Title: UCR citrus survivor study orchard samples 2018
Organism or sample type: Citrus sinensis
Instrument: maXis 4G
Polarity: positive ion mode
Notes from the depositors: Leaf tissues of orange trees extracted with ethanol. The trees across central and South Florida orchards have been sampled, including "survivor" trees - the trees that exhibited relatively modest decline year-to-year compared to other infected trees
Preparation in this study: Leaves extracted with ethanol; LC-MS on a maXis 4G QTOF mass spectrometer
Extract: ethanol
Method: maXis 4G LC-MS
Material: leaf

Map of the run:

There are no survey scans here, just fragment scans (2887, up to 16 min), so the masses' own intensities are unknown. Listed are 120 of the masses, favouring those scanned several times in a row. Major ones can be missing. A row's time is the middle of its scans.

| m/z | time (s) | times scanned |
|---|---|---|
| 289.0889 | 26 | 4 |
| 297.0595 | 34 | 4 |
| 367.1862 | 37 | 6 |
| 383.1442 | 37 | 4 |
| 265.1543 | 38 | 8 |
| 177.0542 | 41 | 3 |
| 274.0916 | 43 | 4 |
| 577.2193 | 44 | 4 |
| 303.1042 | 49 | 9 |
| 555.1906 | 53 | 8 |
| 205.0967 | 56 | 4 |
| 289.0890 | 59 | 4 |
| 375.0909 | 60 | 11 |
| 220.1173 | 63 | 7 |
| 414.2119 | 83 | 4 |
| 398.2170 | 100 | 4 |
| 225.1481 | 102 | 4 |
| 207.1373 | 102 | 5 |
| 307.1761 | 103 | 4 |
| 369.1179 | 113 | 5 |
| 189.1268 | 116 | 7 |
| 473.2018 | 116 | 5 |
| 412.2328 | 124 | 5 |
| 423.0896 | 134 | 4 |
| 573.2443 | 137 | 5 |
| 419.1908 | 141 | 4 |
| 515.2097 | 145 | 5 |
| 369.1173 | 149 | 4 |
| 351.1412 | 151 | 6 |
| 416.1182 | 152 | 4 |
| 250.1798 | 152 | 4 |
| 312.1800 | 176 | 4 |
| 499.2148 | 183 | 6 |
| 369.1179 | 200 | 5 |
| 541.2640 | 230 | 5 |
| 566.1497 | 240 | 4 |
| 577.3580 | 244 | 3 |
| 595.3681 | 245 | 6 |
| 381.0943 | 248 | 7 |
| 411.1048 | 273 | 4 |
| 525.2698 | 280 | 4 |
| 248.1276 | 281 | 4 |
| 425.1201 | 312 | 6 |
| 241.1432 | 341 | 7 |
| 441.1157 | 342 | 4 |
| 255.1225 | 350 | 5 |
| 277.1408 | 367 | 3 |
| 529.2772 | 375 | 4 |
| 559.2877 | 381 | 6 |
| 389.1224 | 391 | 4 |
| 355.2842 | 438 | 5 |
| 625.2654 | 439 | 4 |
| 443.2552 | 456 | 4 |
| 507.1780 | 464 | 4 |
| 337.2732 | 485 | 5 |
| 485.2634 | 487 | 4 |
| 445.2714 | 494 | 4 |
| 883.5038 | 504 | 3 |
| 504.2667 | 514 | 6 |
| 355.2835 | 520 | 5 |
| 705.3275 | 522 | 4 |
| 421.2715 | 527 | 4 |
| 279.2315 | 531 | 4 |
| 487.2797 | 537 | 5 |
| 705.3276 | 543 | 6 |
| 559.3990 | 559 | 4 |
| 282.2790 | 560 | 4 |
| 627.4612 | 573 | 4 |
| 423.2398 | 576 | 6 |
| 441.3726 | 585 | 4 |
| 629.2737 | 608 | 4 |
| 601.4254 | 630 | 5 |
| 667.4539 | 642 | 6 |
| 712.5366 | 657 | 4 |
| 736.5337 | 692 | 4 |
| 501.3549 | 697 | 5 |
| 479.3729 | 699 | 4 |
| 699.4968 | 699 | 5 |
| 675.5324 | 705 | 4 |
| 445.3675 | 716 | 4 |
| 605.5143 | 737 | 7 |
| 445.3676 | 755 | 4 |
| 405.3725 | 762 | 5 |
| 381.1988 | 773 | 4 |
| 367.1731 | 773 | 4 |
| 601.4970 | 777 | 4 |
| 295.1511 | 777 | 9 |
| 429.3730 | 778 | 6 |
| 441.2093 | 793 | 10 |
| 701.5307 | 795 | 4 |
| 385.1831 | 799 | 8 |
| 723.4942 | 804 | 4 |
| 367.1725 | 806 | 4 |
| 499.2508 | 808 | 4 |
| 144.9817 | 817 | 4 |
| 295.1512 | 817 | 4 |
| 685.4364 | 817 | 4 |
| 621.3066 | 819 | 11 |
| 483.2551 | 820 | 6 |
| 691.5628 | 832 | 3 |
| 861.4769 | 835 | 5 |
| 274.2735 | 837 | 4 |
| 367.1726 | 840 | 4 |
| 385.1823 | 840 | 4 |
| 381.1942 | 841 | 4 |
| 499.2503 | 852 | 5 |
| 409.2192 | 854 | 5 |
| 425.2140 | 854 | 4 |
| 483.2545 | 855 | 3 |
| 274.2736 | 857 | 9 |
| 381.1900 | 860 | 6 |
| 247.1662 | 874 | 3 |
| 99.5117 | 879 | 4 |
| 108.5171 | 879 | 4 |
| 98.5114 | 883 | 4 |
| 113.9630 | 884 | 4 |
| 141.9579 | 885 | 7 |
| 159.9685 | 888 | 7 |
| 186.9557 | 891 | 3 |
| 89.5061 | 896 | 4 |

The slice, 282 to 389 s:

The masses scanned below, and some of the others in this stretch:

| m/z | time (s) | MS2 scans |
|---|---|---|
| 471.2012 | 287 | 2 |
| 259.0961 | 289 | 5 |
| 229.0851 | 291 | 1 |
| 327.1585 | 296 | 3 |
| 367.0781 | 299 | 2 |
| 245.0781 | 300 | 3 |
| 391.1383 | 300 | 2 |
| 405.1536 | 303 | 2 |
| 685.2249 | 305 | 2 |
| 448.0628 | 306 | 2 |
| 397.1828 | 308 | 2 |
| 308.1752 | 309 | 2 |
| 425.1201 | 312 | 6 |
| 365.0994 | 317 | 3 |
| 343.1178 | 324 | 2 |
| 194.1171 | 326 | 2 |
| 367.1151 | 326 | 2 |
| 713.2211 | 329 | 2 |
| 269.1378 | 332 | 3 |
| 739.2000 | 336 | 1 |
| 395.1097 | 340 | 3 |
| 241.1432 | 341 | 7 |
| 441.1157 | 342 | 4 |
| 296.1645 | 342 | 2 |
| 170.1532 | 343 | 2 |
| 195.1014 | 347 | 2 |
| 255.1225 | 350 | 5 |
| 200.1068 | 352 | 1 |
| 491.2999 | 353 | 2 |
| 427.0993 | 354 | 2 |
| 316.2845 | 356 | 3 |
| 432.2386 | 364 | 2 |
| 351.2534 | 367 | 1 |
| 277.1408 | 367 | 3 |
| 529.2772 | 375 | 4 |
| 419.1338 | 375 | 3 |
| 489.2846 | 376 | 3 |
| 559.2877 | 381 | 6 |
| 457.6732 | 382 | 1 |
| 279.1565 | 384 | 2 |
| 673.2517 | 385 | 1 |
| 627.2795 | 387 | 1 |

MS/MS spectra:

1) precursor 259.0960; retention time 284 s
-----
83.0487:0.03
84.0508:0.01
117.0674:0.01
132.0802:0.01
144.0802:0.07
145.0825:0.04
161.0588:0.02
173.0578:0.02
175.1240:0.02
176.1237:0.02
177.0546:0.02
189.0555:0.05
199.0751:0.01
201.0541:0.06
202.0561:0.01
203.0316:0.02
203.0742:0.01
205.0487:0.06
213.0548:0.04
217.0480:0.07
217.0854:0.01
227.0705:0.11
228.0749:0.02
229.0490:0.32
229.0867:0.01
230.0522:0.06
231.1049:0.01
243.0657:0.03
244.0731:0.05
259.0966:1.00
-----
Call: Ion formula C15H15O4+; adduct and structure open. Likely class: Coumarins and derivatives.
Peak formulas, by exact mass:
259.0966 = precursor
244.0731 = C14H12O4+•
229.0490 = C13H9O4+ (C2H6 lost)
227.0705 = C14H11O3+ (CH4O lost)
217.0854 = C13H13O3+ (C2H2O lost)
217.0480 = C12H9O4+ (C3H6 lost)
213.0548 = C13H9O3+ (C2H6O lost)
205.0487 = C11H9O4+ (C4H6 lost)
203.0316 = C11H7O4+ (C4H8 lost)
201.0541 = C12H9O3+ (C3H6O lost)
177.0546 = C10H9O3+ (C5H6O lost)
173.0578 = C11H9O2+ (C4H6O2 lost)
161.0588 = C10H9O2+ (C5H6O2 lost)
83.0487 = C5H7O+

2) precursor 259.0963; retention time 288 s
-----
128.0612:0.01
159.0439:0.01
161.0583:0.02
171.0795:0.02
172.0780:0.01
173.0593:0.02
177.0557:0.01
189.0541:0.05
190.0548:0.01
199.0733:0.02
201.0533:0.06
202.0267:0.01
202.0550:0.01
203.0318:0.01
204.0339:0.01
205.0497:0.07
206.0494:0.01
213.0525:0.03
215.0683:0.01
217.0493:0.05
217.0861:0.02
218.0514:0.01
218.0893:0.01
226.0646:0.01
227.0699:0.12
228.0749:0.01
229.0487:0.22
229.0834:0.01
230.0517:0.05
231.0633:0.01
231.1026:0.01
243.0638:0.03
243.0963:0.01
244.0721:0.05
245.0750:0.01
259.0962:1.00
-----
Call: Ion formula C15H15O4+; adduct and structure open. Likely class: Coumarins and derivatives.
Peak formulas, by exact mass:
259.0962 = precursor
244.0721 = C14H12O4+•
243.0638 = C14H11O4+ (CH4 lost)
231.0633 = C13H11O4+ (C2H4 lost)
229.0834 = C14H13O3+ (CH2O lost)
229.0487 = C13H9O4+ (C2H6 lost)
227.0699 = C14H11O3+ (CH4O lost)
217.0861 = C13H13O3+ (C2H2O lost)
217.0493 = C12H9O4+ (C3H6 lost)
215.0683 = C13H11O3+ (C2H4O lost)
213.0525 = C13H9O3+ (C2H6O lost)
205.0497 = C11H9O4+ (C4H6 lost)
203.0318 = C11H7O4+ (C4H8 lost)
201.0533 = C12H9O3+ (C3H6O lost)
199.0733 = C13H11O2+ (C2H4O2 lost)
189.0541 = C11H9O3+ (C4H6O lost)
173.0593 = C11H9O2+ (C4H6O2 lost)
171.0795 = C12H11O+ (C3H4O3 lost)
161.0583 = C10H9O2+ (C5H6O2 lost)
159.0439 = C10H7O2+

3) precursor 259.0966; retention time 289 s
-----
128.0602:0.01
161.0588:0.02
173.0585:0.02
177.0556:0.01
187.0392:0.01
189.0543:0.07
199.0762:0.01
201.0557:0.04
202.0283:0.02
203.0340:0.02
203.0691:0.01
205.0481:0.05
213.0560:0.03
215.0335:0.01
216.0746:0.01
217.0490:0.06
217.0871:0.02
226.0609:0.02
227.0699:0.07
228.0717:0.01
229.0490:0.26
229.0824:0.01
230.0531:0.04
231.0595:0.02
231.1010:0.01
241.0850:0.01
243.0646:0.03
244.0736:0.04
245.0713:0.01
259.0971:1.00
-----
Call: Ion formula C15H15O4+; adduct and structure open.
Peak formulas, by exact mass:
259.0971 = precursor
243.0646 = C14H11O4+ (CH4 lost)
231.1010 = C14H15O3+ (CO lost)
229.0490 = C13H9O4+ (C2H6 lost)
227.0699 = C14H11O3+ (CH4O lost)
217.0490 = C12H9O4+ (C3H6 lost)
205.0481 = C11H9O4+ (C4H6 lost)
203.0691 = C12H11O3+ (C3H4O lost)
203.0340 = C11H7O4+ (C4H8 lost)
189.0543 = C11H9O3+ (C4H6O lost)
187.0392 = C11H7O3+ (C4H8O lost)
173.0585 = C11H9O2+ (C4H6O2 lost)
161.0588 = C10H9O2+ (C5H6O2 lost)

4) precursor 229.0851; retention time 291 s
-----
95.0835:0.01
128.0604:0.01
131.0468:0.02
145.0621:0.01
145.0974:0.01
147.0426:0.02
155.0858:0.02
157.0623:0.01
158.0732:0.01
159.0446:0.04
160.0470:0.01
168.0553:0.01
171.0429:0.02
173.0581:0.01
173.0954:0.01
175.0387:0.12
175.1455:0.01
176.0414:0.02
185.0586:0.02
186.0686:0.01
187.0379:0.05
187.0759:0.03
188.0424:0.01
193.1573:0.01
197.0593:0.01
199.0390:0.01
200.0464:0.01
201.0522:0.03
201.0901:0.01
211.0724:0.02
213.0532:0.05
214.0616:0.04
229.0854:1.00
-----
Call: Ion formula C14H13O3+; adduct and structure open. Possibly formed in the source.
Peak formulas, by exact mass:
229.0854 = precursor
214.0616 = C13H10O3+•
213.0532 = C13H9O3+ (CH4 lost)
201.0901 = C13H13O2+ (CO lost)
201.0522 = C12H9O3+ (C2H4 lost)
199.0390 = C12H7O3+ (C2H6 lost)
197.0593 = C13H9O2+ (CH4O lost)
187.0379 = C11H7O3+ (C3H6 lost)
185.0586 = C12H9O2+ (C2H4O lost)
175.0387 = C10H7O3+ (C4H6 lost)
173.0954 = C12H13O+ (C2O2 lost)
173.0581 = C11H9O2+ (C3H4O lost)
171.0429 = C11H7O2+ (C3H6O lost)
147.0426 = C9H7O2+ (C5H6O lost)

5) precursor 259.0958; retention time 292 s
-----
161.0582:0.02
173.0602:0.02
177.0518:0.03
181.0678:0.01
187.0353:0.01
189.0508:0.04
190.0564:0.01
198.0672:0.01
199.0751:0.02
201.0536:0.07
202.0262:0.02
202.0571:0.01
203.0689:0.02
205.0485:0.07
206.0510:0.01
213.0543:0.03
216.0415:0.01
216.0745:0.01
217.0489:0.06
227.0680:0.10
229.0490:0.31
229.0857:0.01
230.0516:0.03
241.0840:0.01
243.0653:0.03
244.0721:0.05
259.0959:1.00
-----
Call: Ion formula C15H15O4+; adduct and structure open. Likely class: Coumarins and derivatives.
Peak formulas, by exact mass:
259.0959 = precursor
244.0721 = C14H12O4+•
243.0653 = C14H11O4+ (CH4 lost)
241.0840 = C15H13O3+ (H2O lost)
229.0490 = C13H9O4+ (C2H6 lost)
227.0680 = C14H11O3+ (CH4O lost)
217.0489 = C12H9O4+ (C3H6 lost)
213.0543 = C13H9O3+ (C2H6O lost)
205.0485 = C11H9O4+ (C4H6 lost)
203.0689 = C12H11O3+ (C3H4O lost)
201.0536 = C12H9O3+ (C3H6O lost)
199.0751 = C13H11O2+ (C2H4O2 lost)
161.0582 = C10H9O2+ (C5H6O2 lost)

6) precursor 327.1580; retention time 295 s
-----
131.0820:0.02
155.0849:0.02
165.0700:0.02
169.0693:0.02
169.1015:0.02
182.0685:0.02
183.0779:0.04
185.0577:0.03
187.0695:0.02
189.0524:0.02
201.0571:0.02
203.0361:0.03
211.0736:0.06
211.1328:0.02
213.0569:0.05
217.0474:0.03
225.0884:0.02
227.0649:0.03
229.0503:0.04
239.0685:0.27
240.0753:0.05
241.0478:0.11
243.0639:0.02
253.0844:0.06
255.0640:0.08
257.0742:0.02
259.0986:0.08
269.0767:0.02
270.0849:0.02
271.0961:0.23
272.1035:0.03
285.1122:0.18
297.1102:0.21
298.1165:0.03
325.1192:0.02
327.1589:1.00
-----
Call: Ion formula C20H23O4+; adduct and structure open.
Peak formulas, by exact mass:
327.1589 = precursor
297.1102 = C18H17O4+ (C2H6 lost)
285.1122 = C17H17O4+ (C3H6 lost)
272.1035 = C16H16O4+•
271.0961 = C16H15O4+ (C4H8 lost)
255.0640 = C15H11O4+ (C5H12 lost)
253.0844 = C16H13O3+ (C4H10O lost)
243.0639 = C14H11O4+ (C6H12 lost)
241.0478 = C14H9O4+ (C6H14 lost)
240.0753 = C15H12O3+•
239.0685 = C15H11O3+ (C5H12O lost)
225.0884 = C15H13O2+
217.0474 = C12H9O4+
211.1328 = C12H19O3+
211.0736 = C14H11O2+
189.0524 = C11H9O3+
185.0577 = C12H9O2+
165.0700 = C13H9+
155.0849 = C12H11+

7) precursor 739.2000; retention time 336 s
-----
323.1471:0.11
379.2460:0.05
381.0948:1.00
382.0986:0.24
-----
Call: Best ion formula, uncertain: C38H36NaO14+. A better scan would help confirm this.
Peak formulas, by exact mass:
323.1471 = C17H23O6+

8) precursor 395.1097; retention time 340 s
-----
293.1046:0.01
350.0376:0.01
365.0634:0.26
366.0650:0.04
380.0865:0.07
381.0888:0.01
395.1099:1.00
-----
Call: Likely Tangeritin, COc1ccc(-c2cc(=O)c3c(OC)c(OC)c(OC)c(OC)c3o2)cc1 or a close isomer (C20H20O7, [M+Na]+). Likely class: Flavonoids.
Ranked candidates for C20H20O7 [M+Na]+:
Tangeritin, COc1ccc(-c2cc(=O)c3c(OC)c(OC)c(OC)c(OC)c3o2)cc1 0.40
5,6,7,8-tetramethoxy-2-(2-methoxyphenyl)chromen-4-one, COc1ccccc1-c1cc(=O)c2c(OC)c(OC)c(OC)c(OC)c2o1 0.05
Sinensetin, COc1ccc(-c2cc(=O)c3c(OC)c(OC)c(OC)cc3o2)cc1OC 0.04
something else 0.51
Peak formulas, by exact mass:
395.1099 = precursor
380.0865 = C19H17NaO7+•
365.0634 = C18H14NaO7+ (C2H6 lost)

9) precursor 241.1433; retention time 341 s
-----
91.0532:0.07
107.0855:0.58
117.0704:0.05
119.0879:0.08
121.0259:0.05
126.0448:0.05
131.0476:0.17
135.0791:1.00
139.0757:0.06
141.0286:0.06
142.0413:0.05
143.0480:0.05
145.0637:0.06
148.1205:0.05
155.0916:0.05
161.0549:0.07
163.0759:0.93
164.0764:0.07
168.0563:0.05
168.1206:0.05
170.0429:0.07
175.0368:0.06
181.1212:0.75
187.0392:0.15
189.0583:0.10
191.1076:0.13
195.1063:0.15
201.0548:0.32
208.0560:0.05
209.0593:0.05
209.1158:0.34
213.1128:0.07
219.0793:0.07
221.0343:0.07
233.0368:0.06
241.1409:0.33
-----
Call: Best ion formula, uncertain: C13H21O4+. A better scan would help confirm this.
Peak formulas, by exact mass:
241.1409 = precursor
209.1158 = C12H17O3+ (CH4O lost)
181.1212 = C11H17O2+ (C2H4O2 lost)
145.0637 = C10H9O+
143.0480 = C10H7O+
139.0757 = C8H11O2+
135.0791 = C9H11O+
131.0476 = C9H7O+
107.0855 = C8H11+
91.0532 = C7H7+

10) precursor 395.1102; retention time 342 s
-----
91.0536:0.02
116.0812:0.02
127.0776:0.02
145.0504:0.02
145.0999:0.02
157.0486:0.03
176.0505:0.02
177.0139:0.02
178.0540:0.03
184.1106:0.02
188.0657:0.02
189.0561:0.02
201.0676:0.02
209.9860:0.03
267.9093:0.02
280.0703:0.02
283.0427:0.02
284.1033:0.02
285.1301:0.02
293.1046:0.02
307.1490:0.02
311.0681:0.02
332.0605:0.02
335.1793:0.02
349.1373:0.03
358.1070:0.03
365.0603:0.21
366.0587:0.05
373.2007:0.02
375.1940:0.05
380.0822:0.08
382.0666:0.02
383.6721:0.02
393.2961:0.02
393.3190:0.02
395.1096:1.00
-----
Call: Best ion formula, uncertain: C20H20NaO7+. Likely class: Flavonoids.
Ranked candidates for C20H20O7 [M+Na]+:
Quercetin Pentamethyl Ether, COc1cc(OC)c2c(=O)c(OC)c(-c3ccc(OC)c(OC)c3)oc2c1 0.07
6,8-dimethoxy-2-(2,3,5-trimethoxyphenyl)chromen-4-one, COc1cc(OC)c(OC)c(-c2cc(=O)c3cc(OC)cc(OC)c3o2)c1 0.03
something else 0.90
Peak formulas, by exact mass:
395.1096 = precursor
380.0822 = C19H17NaO7+•
365.0603 = C18H14NaO7+ (C2H6 lost)
284.1033 = C17H16O4+•
177.0139 = C7H6NaO4+
157.0486 = C7H9O4+
145.0999 = C11H13+
91.0536 = C7H7+

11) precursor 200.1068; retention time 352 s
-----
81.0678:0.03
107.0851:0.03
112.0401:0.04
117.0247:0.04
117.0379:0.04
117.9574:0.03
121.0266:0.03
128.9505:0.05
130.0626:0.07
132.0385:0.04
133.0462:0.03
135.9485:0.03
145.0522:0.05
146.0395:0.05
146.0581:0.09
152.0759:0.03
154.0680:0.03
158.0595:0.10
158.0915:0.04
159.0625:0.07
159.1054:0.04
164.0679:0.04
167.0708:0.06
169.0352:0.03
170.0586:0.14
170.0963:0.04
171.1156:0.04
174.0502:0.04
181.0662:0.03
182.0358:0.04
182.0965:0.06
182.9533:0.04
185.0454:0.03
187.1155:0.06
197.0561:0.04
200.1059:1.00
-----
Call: Ion formula C13H14NO+; adduct and structure open.

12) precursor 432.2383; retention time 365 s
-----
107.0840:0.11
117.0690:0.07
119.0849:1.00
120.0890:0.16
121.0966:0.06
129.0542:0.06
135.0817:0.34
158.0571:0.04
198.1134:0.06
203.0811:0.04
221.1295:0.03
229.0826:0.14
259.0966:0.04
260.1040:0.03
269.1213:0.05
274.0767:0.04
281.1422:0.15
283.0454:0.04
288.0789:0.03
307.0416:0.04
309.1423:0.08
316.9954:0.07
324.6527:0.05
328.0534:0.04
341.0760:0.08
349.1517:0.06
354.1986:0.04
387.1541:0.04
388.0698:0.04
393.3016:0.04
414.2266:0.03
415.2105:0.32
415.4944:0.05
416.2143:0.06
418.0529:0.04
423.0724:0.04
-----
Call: Best ion formula, uncertain: C25H30N5O2+.
Peak formulas, by exact mass:
415.2105 = C25H27N4O2+ (NH3 lost)
229.0826 = C12H11N3O2+•
121.0966 = C4H13N2O2+
119.0849 = C9H11+
117.0690 = C9H9+
107.0840 = C8H11+

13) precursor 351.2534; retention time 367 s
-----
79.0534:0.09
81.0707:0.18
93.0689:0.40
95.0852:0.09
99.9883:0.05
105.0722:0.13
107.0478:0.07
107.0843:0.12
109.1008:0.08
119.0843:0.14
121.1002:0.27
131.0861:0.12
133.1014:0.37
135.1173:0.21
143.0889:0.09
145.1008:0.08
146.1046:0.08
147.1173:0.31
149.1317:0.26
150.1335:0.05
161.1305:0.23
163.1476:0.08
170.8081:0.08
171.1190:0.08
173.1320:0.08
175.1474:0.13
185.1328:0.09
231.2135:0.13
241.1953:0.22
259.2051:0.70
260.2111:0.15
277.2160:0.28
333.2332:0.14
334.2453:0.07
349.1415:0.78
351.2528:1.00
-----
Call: Likely formula C21H34O4 ([M+H]+, ion C21H35O4+).
Peak formulas, by exact mass:
351.2528 = precursor
277.2160 = C18H29O2+ (C3H6O2 lost)
259.2051 = C18H27O+ (C3H8O3 lost)
241.1953 = C18H25+
175.1474 = C13H19+
173.1320 = C13H17+
163.1476 = C12H19+
149.1317 = C11H17+
145.1008 = C11H13+
133.1014 = C10H13+
121.1002 = C9H13+
119.0843 = C9H11+
109.1008 = C8H13+
107.0843 = C8H11+
107.0478 = C7H7O+
95.0852 = C7H11+
93.0689 = C7H9+
79.0534 = C6H7+

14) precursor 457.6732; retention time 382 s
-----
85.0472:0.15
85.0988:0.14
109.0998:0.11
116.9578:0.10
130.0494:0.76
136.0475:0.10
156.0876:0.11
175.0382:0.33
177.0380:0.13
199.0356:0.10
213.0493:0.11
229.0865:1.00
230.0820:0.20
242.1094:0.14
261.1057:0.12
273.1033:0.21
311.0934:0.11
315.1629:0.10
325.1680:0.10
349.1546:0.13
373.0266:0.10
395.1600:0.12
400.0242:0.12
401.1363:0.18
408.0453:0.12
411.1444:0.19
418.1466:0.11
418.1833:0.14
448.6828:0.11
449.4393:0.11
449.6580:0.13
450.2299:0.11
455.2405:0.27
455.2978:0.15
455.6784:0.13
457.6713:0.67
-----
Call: Fragments with one fitting formula: 130.0494 C5H8NO3+, 109.0998 C8H13+.

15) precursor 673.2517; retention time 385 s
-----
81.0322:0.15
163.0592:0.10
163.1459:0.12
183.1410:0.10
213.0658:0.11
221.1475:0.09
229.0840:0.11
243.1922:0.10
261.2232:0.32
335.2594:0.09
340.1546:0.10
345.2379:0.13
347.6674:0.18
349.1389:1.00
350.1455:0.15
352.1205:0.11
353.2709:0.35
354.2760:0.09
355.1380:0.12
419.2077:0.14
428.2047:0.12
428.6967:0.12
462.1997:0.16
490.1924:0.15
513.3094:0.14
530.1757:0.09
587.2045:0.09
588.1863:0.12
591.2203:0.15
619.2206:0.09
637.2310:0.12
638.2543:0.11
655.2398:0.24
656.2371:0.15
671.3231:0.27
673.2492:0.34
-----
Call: Losses from the precursor: H2O to 655.2398, 2 H2O to 637.2310.

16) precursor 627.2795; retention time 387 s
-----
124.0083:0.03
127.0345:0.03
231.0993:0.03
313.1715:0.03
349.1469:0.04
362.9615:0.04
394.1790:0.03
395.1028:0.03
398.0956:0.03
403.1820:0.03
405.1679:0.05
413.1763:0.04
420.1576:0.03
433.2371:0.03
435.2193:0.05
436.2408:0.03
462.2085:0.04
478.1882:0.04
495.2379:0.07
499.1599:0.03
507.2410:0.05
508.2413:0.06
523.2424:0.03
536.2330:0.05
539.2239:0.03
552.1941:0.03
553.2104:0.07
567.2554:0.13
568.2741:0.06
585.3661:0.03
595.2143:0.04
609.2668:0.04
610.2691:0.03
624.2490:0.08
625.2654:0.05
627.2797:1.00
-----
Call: Best ion formula, uncertain: C35H39N4O7+.
Ranked candidates for C35H38N4O7 [M+H]+:
CCC1c2cc3[nH]c4c(c3C)C(=O)C(O)(C(=O)OC)c4c3nc(cc4[nH]c(cc(n2)C1C)c(C(C)=O)c4C)C(C)C3CCC(=O)O 0.20
something else 0.80
Peak formulas, by exact mass:
627.2797 = precursor
609.2668 = C35H37N4O6+ (H2O lost)
568.2741 = C34H38N3O5+ (CHNO2 lost)
567.2554 = C33H35N4O5+ (C2H4O2 lost)
552.1941 = C31H28N4O6+•
539.2239 = C31H31N4O5+ (C4H8O2 lost)
536.2330 = C29H34N3O7+ (C6H5N lost)
508.2413 = C28H34N3O6+
507.2410 = C33H33NO4+•
495.2379 = C30H31N4O3+
478.1882 = C33H24N3O+
435.2193 = C21H31N4O6+
420.1576 = C28H22NO3+
413.1763 = C30H23NO+•
403.1820 = C21H27N2O6+
398.0956 = C19H16N3O7+
395.1028 = C24H15N2O4+
394.1790 = C27H24NO2+
349.1469 = C16H21N4O5+
313.1715 = C10H25N4O7+

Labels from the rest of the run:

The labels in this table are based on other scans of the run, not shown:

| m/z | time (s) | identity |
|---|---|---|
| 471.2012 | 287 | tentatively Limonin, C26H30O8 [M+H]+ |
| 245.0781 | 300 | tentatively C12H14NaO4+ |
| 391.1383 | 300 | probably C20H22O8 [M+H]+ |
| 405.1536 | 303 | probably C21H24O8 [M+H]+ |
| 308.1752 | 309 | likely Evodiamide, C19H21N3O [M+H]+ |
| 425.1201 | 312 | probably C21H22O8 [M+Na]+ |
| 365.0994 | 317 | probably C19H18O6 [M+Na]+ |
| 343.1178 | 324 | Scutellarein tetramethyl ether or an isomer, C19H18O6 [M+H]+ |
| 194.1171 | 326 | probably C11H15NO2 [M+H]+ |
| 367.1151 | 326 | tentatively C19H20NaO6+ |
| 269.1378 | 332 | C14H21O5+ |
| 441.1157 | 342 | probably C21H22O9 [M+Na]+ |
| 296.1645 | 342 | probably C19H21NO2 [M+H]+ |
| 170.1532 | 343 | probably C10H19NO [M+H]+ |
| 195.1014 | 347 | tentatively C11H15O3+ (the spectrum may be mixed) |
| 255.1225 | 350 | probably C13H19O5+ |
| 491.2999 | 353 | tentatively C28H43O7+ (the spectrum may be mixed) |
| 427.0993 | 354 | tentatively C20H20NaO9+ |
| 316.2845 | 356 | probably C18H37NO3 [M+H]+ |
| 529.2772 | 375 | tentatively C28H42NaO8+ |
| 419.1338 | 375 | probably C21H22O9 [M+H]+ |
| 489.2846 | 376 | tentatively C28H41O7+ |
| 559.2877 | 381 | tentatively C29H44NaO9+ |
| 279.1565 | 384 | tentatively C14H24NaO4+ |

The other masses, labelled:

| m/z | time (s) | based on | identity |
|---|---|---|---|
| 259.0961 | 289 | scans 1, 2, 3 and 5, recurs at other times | C15H15O4+ (perhaps background, or a peak's tail) |
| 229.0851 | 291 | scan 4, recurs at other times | C14H13O3+ (perhaps background, or a peak's tail) |
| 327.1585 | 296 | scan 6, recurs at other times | C20H23O4+ (perhaps background, or a peak's tail) |
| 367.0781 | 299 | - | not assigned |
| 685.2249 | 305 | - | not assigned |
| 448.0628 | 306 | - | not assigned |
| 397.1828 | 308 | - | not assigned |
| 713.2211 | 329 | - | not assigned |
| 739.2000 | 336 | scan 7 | tentatively C38H36NaO14+ |
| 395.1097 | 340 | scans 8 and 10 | likely Tangeritin or an isomer, C20H20O7 [M+Na]+ |
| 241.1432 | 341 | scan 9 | tentatively C13H21O4+ |
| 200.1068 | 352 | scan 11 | probably C13H14NO+ |
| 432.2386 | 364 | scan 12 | tentatively C25H30N5O2+ |
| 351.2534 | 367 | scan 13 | probably C21H34O4 [M+H]+ |
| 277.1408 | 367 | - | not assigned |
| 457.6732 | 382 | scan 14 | not assigned |
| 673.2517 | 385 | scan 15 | not assigned |
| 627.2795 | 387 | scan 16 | tentatively C35H39N4O7+ |